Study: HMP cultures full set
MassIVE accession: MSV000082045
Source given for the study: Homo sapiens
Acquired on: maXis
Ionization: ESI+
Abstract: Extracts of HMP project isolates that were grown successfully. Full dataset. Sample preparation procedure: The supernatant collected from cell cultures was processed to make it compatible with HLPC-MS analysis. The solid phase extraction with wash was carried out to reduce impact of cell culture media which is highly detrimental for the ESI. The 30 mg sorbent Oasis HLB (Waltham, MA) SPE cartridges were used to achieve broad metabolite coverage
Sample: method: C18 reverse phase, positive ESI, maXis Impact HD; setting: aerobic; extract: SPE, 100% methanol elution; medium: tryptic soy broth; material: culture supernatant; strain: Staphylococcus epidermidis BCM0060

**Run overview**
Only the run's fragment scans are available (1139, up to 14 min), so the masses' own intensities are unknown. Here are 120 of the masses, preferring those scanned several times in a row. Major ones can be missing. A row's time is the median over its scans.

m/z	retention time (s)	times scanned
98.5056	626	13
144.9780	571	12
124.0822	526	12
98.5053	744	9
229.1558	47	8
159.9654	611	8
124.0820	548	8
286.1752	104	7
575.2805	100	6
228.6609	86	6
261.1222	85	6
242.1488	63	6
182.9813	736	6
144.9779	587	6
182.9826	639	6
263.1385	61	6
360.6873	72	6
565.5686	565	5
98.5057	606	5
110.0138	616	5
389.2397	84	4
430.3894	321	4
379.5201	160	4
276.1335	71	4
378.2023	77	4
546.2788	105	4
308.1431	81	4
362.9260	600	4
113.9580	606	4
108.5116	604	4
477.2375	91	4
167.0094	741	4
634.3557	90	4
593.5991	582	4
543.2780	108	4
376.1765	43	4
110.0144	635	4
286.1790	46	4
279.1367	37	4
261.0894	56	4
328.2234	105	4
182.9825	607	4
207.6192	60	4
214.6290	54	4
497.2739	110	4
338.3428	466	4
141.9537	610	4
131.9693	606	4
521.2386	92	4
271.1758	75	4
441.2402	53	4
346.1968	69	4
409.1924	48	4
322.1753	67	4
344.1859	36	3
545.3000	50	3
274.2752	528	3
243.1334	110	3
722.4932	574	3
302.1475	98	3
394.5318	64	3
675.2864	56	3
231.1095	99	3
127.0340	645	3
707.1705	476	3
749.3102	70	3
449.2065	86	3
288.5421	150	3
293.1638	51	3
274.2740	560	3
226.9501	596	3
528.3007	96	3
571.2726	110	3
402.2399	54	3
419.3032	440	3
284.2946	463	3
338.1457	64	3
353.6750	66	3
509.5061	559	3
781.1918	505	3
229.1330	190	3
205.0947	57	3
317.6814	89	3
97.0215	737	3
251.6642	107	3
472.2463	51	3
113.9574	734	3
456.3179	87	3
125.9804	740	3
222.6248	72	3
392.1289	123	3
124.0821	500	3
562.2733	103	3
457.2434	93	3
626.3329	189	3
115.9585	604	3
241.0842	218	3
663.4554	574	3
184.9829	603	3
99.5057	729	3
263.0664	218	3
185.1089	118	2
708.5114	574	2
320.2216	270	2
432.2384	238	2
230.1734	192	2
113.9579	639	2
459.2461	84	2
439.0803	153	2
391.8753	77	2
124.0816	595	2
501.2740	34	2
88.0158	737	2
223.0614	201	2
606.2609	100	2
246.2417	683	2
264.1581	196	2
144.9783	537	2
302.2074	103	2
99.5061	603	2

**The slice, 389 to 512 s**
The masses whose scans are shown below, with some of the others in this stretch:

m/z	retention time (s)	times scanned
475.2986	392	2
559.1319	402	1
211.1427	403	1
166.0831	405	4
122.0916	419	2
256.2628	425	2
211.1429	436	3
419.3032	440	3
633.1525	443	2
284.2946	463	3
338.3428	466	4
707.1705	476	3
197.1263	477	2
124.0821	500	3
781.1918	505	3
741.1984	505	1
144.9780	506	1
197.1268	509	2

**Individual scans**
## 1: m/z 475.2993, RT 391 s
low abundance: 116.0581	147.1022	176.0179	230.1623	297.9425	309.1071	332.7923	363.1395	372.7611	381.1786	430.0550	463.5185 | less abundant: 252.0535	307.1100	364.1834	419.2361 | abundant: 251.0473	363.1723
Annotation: Ion formula probably C28H44O4P+.

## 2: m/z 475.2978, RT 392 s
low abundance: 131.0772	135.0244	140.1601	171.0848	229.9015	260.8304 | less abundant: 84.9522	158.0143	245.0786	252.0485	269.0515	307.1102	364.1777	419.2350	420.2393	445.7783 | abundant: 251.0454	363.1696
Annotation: Ion formula probably C28H44O4P+. Estimated probability 0.84. Class: Organic phosphoric acids and derivatives.
Annotated peaks:
- m/z 251.0454 C12H12O4P+
- m/z 307.1102 C16H20O4P+
- m/z 363.1696 C20H28O4P+
- m/z 364.1777 C20H29O4P+•
- m/z 419.2350 C24H36O4P+
- m/z 420.2393 C24H37O4P+•
Structure candidates for C28H43O4P [M+H]+, most likely first:
- CC(C)(C)CC(C)(C)c1ccc(OP(=O)(O)Oc2ccc(C(C)(C)CC(C)(C)C)cc2)cc1 (0.15)
- bis(4-tert-butylphenyl) 2-ethylhexyl phosphate, CCCCC(CC)COP(=O)(Oc1ccc(C(C)(C)C)cc1)Oc1ccc(C(C)(C)C)cc1 (0.14)
- bis(2,4-ditert-butylphenyl) hydrogen phosphate, CC(C)(C)c1ccc(OP(=O)(O)Oc2ccc(C(C)(C)C)cc2C(C)(C)C)c(C(C)(C)C)c1 (0.05)
- bis(4-octylphenyl) hydrogen phosphate, CCCCCCCCc1ccc(OP(=O)(O)Oc2ccc(CCCCCCCC)cc2)cc1 (0.04)
- something else (0.62)

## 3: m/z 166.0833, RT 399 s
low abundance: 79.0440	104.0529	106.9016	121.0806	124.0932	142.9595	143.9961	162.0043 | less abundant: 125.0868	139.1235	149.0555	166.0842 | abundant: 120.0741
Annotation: Mass differences fit NH3 to 149.0555. Formula: undetermined. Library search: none.

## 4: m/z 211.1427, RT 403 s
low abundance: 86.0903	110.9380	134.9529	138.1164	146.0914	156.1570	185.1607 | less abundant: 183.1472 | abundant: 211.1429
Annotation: Ion formula probably C11H19N2O2+. A better scan would help confirm this.

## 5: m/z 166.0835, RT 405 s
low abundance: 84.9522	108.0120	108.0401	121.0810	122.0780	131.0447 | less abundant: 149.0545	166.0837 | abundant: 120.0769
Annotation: Mass differences fit CH2O2 to 120.0769. Candidate ion formulas, none certain: C7H13NNaO2+, score 0.10. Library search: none.

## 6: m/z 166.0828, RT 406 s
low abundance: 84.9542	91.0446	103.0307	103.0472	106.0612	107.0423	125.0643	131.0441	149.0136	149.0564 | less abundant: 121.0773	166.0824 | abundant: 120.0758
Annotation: Candidate ion formulas, none certain: C4H12N3O4+, score 0.84. The first would be C4H11N3O4 as [M+H]+. Assuming C4H12N3O4+: assigned ions: 149.0564 C4H9N2O4+, 131.0441 C4H7N2O3+, 120.0758 C3H10N3O2+. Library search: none.

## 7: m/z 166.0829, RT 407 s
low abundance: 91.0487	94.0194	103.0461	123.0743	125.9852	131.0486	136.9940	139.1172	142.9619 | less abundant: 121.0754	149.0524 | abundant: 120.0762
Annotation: Mass differences fit CH2O2 to 120.0762. Small ions: 121.0754 C7H9N2+. Candidate ion formulas, none certain: C4H12N3O4+, score 0.13. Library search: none.

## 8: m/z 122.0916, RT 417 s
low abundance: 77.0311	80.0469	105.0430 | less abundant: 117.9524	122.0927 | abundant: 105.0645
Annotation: Likely formula C3H11N3O2 ([M+H]+, ion C3H12N3O2+). A better scan would help confirm this. Estimated probability 0.81.
Annotated peaks:
- m/z 105.0645 C3H9N2O2+
- m/z 122.0927 C3H12N3O2+ (precursor)

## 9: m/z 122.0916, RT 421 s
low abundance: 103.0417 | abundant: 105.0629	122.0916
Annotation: Ion formula probably C3H12N3O2+. A better scan would help confirm this.

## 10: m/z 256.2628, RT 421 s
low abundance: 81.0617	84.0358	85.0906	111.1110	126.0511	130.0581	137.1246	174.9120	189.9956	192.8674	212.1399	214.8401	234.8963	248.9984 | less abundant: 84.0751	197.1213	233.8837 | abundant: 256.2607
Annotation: Ion formula probably C16H34NO+. A better scan would help confirm this.

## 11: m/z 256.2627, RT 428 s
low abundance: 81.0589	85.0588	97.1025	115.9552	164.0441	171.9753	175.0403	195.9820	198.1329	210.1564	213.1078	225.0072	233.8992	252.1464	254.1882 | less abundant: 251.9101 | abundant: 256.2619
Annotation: Ion formula probably C16H34NO+. A better scan would help confirm this.

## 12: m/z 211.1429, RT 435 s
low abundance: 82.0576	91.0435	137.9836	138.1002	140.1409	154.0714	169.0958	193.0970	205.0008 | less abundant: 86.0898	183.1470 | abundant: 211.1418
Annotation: The ion is C11H19N2O2+. A better scan would help confirm this.

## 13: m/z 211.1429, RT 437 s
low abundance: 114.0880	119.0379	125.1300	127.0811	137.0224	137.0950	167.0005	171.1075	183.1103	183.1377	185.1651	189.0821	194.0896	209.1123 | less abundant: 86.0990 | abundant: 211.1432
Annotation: The ion is C11H19N2O2+. A better scan would help confirm this.

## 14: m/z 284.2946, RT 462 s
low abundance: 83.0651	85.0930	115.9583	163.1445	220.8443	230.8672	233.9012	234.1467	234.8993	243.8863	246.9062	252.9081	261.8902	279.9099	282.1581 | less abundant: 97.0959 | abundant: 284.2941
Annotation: Ion formula probably C18H38NO+.

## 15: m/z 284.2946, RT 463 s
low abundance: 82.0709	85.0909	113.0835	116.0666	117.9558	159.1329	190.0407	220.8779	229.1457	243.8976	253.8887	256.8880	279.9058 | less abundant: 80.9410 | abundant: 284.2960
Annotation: Ion formula probably C18H38NO+.

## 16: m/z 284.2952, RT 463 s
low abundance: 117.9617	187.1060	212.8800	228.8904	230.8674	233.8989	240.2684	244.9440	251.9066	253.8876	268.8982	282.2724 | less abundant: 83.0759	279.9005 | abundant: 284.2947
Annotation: Ion formula probably C18H38NO+.

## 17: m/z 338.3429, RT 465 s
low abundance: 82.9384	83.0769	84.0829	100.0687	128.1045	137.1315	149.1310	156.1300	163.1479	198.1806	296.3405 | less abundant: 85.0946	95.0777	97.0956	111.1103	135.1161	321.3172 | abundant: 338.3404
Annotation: The ion is C22H44NO+. A better scan would help confirm this.

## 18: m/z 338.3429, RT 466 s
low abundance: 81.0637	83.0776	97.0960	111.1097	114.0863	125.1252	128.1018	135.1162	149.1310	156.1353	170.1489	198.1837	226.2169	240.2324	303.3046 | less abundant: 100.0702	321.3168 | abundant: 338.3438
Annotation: Mass differences fit NH3 to 321.3168, H2O + NH3 to 303.3046. Small ions: 135.1162 C10H15+. Formula: undetermined. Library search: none.

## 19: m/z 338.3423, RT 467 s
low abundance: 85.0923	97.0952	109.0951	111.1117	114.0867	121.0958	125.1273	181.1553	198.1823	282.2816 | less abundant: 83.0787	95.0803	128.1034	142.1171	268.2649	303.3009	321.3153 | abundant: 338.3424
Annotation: Probably FA 22:1 amide, C22H43NO, as [M+H]+.

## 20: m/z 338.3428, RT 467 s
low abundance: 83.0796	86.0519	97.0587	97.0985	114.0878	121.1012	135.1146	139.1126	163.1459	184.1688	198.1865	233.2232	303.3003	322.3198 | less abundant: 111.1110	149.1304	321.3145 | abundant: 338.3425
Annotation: The ion is C22H44NO+. A better scan would help confirm this.

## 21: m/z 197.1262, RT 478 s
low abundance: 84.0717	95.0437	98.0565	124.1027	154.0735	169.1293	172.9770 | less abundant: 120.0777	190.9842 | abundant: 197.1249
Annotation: Ion formula probably C8H18N2NaO2+.

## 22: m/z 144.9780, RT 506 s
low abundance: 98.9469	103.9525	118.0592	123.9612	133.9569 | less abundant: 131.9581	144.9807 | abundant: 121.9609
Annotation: Reads as inorganic or metal-containing ion. A better scan would help confirm this. Estimated probability 0.66.

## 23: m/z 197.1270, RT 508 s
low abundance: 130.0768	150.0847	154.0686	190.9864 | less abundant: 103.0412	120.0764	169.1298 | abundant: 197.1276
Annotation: Ion formula probably C10H17N2O2+. A better scan would help confirm this.

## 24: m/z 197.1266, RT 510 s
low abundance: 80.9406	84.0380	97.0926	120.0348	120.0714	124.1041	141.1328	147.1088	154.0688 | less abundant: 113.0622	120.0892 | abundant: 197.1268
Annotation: Ion formula probably C10H17N2O2+. A better scan would help confirm this.

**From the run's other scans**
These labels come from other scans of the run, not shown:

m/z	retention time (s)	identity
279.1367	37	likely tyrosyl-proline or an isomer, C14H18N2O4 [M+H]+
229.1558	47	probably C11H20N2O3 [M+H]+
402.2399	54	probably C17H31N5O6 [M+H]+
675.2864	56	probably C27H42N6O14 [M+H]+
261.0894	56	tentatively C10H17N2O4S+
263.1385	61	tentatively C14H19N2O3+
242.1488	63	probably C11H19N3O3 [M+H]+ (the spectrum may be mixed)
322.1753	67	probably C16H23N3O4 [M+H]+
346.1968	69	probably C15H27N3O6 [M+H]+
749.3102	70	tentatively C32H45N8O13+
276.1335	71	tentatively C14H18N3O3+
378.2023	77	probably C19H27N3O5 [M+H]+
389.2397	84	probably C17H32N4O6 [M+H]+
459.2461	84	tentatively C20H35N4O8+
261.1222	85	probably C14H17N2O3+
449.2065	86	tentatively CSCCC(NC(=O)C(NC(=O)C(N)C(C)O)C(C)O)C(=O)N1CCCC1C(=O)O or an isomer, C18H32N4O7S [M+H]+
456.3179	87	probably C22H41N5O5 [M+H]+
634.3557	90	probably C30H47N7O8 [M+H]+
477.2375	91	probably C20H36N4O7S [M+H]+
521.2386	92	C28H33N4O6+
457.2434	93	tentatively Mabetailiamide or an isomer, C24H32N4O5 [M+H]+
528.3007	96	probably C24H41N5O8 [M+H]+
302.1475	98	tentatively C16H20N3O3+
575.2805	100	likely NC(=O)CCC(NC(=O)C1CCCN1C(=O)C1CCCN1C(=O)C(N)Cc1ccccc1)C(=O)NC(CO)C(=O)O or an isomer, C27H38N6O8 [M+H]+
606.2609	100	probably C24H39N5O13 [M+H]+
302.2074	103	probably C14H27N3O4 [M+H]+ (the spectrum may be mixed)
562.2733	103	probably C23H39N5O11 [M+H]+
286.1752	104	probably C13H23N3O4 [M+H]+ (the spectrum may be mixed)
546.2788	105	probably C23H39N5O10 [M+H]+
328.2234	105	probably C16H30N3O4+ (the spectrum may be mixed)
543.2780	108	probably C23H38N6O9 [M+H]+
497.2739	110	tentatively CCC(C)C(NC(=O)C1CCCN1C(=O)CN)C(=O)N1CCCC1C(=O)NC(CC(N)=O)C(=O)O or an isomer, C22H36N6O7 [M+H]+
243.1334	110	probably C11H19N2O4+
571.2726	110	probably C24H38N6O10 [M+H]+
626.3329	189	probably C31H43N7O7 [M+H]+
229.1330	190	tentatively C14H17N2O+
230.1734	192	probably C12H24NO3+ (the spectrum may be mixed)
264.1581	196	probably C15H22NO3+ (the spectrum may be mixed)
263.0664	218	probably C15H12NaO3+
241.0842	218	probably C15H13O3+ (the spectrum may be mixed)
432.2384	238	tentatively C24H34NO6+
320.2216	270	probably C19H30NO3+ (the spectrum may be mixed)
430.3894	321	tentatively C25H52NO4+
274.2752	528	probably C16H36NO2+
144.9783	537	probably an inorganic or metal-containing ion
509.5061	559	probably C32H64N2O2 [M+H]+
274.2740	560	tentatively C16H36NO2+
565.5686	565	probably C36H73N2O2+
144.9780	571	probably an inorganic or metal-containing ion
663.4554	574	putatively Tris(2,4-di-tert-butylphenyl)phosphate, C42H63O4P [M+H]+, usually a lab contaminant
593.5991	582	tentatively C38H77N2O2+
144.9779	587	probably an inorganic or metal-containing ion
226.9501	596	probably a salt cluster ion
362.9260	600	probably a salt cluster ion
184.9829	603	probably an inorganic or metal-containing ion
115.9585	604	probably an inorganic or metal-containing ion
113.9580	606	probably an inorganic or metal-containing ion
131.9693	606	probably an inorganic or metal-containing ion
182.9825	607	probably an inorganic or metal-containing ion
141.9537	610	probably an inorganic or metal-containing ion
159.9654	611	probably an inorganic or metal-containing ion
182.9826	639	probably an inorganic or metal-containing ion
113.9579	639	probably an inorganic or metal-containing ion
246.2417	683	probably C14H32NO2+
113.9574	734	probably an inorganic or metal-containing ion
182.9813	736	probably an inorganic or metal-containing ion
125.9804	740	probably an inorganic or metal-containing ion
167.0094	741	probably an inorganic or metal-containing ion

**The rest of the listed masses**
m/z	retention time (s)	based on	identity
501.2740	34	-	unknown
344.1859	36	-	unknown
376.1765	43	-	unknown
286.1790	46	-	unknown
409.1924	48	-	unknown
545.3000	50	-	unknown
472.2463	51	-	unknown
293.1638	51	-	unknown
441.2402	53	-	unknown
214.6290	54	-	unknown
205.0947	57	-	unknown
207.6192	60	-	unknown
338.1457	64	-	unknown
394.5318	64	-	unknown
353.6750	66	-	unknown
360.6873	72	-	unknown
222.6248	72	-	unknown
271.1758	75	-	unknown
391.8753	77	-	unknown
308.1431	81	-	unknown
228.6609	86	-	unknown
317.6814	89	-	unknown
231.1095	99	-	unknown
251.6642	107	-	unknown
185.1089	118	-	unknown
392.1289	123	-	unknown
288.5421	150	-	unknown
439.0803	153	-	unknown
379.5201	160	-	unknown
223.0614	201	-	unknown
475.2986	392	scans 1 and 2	tentatively C28H44O4P+
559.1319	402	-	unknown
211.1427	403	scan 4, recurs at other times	tentatively C11H19N2O2+ (perhaps background, or a peak's tail)
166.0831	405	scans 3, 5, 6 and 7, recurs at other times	unknown (perhaps background, or a peak's tail)
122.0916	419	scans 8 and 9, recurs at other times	probably C3H11N3O2 [M+H]+ (perhaps background, or a peak's tail)
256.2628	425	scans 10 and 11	tentatively C16H34NO+
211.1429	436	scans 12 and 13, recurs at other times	probably C11H19N2O2+ (perhaps background, or a peak's tail)
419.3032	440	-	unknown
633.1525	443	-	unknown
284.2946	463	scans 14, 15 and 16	tentatively C18H38NO+
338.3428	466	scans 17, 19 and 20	likely FA 22:1 amide, C22H43NO [M+H]+, usually a lab contaminant
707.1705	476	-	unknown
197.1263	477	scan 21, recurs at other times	tentatively C8H18N2NaO2+ (perhaps background, or a peak's tail)
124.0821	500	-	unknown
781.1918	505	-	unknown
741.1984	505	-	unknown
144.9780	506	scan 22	probably an inorganic or metal-containing ion
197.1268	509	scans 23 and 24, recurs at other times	tentatively C10H17N2O2+ (perhaps background, or a peak's tail)
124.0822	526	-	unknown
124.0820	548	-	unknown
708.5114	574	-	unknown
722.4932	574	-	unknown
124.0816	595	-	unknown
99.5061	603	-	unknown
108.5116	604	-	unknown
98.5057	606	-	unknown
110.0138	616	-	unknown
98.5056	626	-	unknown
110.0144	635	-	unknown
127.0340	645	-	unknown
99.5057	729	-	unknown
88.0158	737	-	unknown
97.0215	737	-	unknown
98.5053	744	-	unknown